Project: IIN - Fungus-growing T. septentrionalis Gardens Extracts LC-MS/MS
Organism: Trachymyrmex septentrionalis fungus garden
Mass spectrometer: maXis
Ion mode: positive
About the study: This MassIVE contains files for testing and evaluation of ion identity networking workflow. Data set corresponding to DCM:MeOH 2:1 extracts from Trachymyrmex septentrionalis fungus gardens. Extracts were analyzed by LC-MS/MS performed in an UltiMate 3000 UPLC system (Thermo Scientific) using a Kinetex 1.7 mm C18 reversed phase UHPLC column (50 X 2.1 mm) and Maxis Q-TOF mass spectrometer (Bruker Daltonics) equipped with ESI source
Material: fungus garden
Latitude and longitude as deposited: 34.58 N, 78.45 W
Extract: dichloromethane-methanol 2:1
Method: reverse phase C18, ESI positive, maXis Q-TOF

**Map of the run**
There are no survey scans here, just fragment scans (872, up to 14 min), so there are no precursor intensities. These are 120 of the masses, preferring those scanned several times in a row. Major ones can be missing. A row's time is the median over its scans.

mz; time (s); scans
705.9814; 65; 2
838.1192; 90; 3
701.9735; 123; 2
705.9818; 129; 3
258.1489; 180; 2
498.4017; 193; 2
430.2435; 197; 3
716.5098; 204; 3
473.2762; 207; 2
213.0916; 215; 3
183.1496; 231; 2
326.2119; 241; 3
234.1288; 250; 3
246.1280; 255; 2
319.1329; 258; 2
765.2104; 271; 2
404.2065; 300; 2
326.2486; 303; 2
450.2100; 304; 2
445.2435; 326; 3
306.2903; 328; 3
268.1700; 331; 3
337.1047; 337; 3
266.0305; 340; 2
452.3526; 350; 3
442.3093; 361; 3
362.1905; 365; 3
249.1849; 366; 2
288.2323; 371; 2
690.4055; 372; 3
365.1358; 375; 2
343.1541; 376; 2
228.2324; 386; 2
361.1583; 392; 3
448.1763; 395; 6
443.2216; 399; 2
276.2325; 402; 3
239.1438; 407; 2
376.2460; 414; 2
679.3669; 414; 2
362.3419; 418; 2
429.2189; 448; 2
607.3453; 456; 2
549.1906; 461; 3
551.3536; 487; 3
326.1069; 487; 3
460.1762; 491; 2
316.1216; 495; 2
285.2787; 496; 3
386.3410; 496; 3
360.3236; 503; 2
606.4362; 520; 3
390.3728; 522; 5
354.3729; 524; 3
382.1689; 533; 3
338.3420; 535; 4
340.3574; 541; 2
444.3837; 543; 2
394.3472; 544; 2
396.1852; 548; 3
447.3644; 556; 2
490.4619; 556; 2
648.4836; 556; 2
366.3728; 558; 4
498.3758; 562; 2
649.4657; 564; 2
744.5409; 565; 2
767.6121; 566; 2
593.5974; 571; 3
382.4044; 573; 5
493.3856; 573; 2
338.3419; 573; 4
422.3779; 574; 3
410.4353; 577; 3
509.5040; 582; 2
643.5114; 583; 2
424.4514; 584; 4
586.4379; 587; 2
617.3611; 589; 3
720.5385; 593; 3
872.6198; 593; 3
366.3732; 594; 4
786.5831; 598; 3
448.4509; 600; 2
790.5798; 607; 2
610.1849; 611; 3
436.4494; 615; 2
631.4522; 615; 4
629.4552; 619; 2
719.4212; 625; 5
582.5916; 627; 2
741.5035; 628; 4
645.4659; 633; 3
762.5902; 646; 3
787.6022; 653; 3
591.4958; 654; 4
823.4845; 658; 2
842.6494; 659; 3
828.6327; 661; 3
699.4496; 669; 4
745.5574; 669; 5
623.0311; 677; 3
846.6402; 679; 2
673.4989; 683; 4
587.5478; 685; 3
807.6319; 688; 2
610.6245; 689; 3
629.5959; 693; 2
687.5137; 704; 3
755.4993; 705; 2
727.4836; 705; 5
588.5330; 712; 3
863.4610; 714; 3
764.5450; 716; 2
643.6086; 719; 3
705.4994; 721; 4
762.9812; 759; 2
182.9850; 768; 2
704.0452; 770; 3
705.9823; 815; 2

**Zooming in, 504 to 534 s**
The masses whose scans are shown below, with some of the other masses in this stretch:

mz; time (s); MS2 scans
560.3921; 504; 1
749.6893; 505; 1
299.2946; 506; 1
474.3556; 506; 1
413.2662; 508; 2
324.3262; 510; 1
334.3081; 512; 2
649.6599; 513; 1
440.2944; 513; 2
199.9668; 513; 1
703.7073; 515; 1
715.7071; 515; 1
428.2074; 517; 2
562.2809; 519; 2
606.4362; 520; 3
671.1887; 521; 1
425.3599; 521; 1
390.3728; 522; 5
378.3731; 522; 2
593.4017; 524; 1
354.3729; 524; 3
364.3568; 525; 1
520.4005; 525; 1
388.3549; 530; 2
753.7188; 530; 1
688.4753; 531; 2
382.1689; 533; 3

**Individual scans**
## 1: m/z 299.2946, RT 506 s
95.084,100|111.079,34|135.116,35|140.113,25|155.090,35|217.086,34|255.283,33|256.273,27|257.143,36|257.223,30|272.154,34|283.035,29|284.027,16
Likely formula C19H38O2 ([M+H]+, ion C19H39O2+).

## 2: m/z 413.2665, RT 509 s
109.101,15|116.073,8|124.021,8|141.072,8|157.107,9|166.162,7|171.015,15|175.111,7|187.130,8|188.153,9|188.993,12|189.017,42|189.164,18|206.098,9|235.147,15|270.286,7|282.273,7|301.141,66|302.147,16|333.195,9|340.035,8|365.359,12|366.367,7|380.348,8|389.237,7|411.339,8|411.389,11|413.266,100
Ion formula C24H38NaO4+; adduct and structure open.

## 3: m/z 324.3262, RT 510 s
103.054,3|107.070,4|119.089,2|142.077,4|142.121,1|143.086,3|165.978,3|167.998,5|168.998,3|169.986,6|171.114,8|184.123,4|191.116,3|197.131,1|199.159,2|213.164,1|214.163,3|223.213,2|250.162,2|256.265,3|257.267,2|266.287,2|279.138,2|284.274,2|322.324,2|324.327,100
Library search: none. Formula: undetermined. Precursor loses C5H8 to 256.265. Low-mass fragments fit 107.070 C4H11O3+, 103.054 C8H7+.

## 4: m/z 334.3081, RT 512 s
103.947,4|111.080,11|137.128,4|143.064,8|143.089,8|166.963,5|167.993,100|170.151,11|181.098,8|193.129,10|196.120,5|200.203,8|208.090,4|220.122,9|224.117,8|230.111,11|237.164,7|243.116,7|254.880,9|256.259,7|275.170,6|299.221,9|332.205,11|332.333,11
Tentative composition C20H41NNaO+. Another ion of the same compound would help confirm this. Much of the strong signal is not assigned to this ion.

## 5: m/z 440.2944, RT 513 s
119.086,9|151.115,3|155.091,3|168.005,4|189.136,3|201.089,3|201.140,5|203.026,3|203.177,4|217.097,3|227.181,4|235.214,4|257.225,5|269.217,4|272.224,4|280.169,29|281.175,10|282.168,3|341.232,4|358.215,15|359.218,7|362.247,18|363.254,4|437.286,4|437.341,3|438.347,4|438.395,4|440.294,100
Tentatively CC(C)(c1ccccc1)c1cc(C=NC2CCCCC2)c(O)c(C(C)(C)c2ccccc2)c1 (C31H37NO, [M+H]+). This scan alone may not settle the call. (p = 0.50).
Structure candidates for C31H37NO [M+H]+, most likely first:
  50% CC(C)(c1ccccc1)c1cc(C=NC2CCCCC2)c(O)c(C(C)(C)c2ccccc2)c1
  50% not listed
Annotated peaks:
  119.086 C9H11+
  227.181 C17H23+
  257.225 C19H29+ (loss of C12H9NO)
  280.169 C19H22NO+ (loss of C12H16)
  358.215 C25H28NO+ (loss of C6H10)
  362.247 C25H32NO+ (loss of C6H6)
  440.294 C31H38NO+ precursor

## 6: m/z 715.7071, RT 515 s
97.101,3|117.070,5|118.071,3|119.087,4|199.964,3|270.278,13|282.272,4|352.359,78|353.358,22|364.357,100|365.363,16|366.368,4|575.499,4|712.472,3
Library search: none. Candidate ion formulas, none certain: C47H91N2O2+ 0.74. Assuming C47H91N2O2+: peaks explained: 364.357 C24H46NO+, 352.359 C23H46NO+, 270.278 C17H36NO+, 117.070 C9H9+.

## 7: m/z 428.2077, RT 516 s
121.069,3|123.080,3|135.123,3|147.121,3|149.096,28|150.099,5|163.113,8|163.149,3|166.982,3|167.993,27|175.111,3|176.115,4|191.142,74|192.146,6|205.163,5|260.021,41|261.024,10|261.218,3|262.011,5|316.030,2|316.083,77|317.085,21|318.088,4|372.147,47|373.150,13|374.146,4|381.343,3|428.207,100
Likely formula C25H33NOS2 ([M+H]+, ion C25H34NOS2+). (p = 0.93).
Annotated peaks:
  123.080 C8H11O+
  149.096 C10H13O+
  163.113 C11H15O+
  167.993 C7H6NS2+
  191.142 C13H19O+
  205.163 C11H25OS+
  260.021 C13H10NOS2+ (loss of C12H24)
  316.083 C17H18NOS2+ (loss of C8H16)
  372.147 C21H26NOS2+ (loss of C4H8)
  428.207 C25H34NOS2+ precursor

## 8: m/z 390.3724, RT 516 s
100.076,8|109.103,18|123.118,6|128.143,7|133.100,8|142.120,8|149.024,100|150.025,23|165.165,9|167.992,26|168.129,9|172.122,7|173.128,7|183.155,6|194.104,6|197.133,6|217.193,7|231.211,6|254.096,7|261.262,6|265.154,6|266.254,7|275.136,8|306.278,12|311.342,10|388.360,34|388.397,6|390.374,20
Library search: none. Formula: undetermined. Low-mass fragments fit 128.143 C8H18N+, 123.118 C9H15+.

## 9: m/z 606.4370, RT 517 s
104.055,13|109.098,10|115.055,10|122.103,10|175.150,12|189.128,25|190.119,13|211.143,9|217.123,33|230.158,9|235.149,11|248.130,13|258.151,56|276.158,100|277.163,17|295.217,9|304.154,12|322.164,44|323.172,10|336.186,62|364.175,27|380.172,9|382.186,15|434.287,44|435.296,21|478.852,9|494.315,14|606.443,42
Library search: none. Formula: undetermined. Low-mass fragments fit 115.055 C9H7+.

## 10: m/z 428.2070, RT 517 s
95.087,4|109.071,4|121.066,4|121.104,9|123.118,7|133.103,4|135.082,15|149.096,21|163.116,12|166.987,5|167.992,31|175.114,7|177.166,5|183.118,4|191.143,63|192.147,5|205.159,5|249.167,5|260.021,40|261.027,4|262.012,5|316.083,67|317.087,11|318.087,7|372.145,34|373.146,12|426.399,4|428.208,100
Likely formula C25H33NOS2 ([M+H]+, ion C25H34NOS2+). (p = 0.91). Likely class: Benzothiazoles.
Annotated peaks:
  121.066 C8H9O+
  123.118 C9H15+
  133.103 C7H17S+
  149.096 C10H13O+
  163.116 C8H19OS+
  167.992 C7H6NS2+
  175.114 C9H19OS+
  183.118 C14H15+
  191.143 C13H19O+
  205.159 C14H21O+
  249.167 C16H25S+ (loss of C9H9NOS)
  260.021 C13H10NOS2+ (loss of C12H24)
  316.083 C17H18NOS2+ (loss of C8H16)
  372.145 C21H26NOS2+ (loss of C4H8)
  428.208 C25H34NOS2+ precursor

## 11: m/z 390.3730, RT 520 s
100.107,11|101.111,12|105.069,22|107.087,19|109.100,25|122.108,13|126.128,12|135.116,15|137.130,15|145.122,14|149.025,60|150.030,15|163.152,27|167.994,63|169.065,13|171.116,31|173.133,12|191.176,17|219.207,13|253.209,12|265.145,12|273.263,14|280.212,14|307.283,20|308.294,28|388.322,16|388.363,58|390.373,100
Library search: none. Formula: undetermined. Low-mass fragments fit 173.133 C13H17+, 126.128 C8H16N+, 107.087 C8H11+.

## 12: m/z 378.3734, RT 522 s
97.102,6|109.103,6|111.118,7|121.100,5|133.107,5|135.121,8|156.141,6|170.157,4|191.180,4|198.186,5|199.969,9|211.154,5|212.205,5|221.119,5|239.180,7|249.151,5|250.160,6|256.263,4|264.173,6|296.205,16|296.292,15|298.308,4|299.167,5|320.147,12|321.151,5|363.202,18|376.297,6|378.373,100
Tentative composition C25H48NO+. This scan alone may not settle the call.

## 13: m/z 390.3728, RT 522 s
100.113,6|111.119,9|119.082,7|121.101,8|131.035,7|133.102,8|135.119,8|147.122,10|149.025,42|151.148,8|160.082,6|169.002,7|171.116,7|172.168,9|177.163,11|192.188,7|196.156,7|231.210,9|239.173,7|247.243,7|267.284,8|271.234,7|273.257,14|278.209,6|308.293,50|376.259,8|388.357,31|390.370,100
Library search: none. Formula: undetermined. Low-mass fragments fit 151.148 C11H19+, 133.102 C10H13+, 100.113 C6H14N+.

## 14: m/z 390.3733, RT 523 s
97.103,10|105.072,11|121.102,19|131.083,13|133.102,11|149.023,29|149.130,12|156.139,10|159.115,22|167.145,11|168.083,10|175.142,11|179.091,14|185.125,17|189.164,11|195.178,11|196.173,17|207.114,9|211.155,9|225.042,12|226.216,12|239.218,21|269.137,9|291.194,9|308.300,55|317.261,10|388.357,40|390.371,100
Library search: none. Formula: undetermined. Low-mass fragments fit 156.139 C9H18NO+, 133.102 C10H13+, 121.102 C9H13+.

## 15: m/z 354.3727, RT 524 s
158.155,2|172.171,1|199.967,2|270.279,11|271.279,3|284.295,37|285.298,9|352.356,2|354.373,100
Likely formula C23H47NO ([M+H]+, ion C23H48NO+). (p = 0.95).
Annotated peaks:
  270.279 C17H36NO+ (loss of C6H12)
  284.295 C18H38NO+ (loss of C5H10)
  354.373 C23H48NO+ precursor

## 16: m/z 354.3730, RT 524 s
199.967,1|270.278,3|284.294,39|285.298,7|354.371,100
Likely formula C23H47NO ([M+H]+, ion C23H48NO+). (p = 0.97).
Annotated peaks:
  270.278 C17H36NO+ (loss of C6H12)
  284.294 C18H38NO+ (loss of C5H10)
  354.371 C23H48NO+ precursor

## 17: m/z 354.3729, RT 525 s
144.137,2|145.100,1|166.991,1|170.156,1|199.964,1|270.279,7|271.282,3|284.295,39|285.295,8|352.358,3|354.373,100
Likely formula C23H47NO ([M+H]+, ion C23H48NO+). This scan alone may not settle the call. (p = 0.92).
Structure candidates for C23H47NO [M+H]+, most likely first:
  20% amylamine-C18:0, CCCCCCCCCCCCCCCCCC(=O)NCCCCC
  12% N-(3-methylbutyl)octadecanamide, CCCCCCCCCCCCCCCCCC(=O)NCCC(C)C
  8% CCCCCCCCCCCCCCCCCC(=O)NCC(C)CC (in silico)
  60% not listed
Annotated peaks:
  270.279 C17H36NO+ (loss of C6H12)
  284.295 C18H38NO+ (loss of C5H10)
  354.373 C23H48NO+ precursor

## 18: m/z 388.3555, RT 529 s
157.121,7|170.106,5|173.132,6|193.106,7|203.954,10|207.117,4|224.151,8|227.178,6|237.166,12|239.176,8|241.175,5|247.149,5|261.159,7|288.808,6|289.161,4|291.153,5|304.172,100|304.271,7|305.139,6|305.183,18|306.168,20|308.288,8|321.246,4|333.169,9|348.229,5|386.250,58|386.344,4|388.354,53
Tentative composition C26H46NO+. This scan alone may not settle the call. Much of the strong signal is not assigned to this ion.

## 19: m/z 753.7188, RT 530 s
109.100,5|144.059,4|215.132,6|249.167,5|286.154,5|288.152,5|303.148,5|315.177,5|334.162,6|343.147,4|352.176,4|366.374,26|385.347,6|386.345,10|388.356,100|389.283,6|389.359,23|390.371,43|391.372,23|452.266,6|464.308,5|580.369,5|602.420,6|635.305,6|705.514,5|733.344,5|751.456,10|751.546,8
Likely N-cyclohexyloctadecanamide, CCCCCCCCCCCCCCCCCC(=O)NC1CCCCC1 or a close isomer (C24H47NO, [2M+Na]+). Another ion of the same compound would help confirm this. (p = 0.72).
Annotated peaks:
  109.100 C8H13+
  366.374 C24H48NO+

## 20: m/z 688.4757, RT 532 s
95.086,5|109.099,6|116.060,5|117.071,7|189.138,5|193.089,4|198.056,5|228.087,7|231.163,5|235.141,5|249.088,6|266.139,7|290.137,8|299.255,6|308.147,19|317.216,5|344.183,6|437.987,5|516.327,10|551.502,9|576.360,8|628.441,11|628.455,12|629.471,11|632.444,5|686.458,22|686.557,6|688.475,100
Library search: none. Candidate ion formulas, none certain: C38H67NNaO8+ 0.11. Precursor loses C2H4O2 to 628.455. Low-mass fragments fit 117.071 C9H9+, 95.086 C7H11+.

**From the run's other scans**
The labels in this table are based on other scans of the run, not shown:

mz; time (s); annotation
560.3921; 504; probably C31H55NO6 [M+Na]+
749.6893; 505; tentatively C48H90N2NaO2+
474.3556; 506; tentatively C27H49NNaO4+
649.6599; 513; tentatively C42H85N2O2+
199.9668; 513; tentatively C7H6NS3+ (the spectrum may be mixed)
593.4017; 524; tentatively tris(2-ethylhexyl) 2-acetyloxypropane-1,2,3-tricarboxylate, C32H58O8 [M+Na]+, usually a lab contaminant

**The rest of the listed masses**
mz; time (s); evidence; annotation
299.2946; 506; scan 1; probably C19H38O2 [M+H]+
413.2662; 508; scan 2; probably C24H38NaO4+
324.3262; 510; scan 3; unknown
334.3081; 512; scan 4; tentatively C20H41NNaO+ (the spectrum may be mixed)
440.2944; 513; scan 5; tentatively CC(C)(c1ccccc1)c1cc(C=NC2CCCCC2)c(O)c(C(C)(C)c2ccccc2)c1, C31H37NO [M+H]+, usually a lab contaminant
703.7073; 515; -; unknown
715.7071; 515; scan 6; unknown
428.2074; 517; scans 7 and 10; probably C25H33NOS2 [M+H]+
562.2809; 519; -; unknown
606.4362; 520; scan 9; unknown
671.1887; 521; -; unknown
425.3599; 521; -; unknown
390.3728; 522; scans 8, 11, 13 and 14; unknown
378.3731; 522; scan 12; tentatively C25H48NO+
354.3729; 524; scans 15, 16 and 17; probably C23H47NO [M+H]+
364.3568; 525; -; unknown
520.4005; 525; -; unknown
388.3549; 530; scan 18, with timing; tentatively C26H46NO+ (the spectrum may be mixed), though it may just be [M+Na]+ of the molecule that gives 753.7188 (likely N-cyclohexyloctadecanamide or an isomer), usually a lab contaminant
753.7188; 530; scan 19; likely N-cyclohexyloctadecanamide or an isomer, C24H47NO [2M+Na]+, usually a lab contaminant
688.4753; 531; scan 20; unknown
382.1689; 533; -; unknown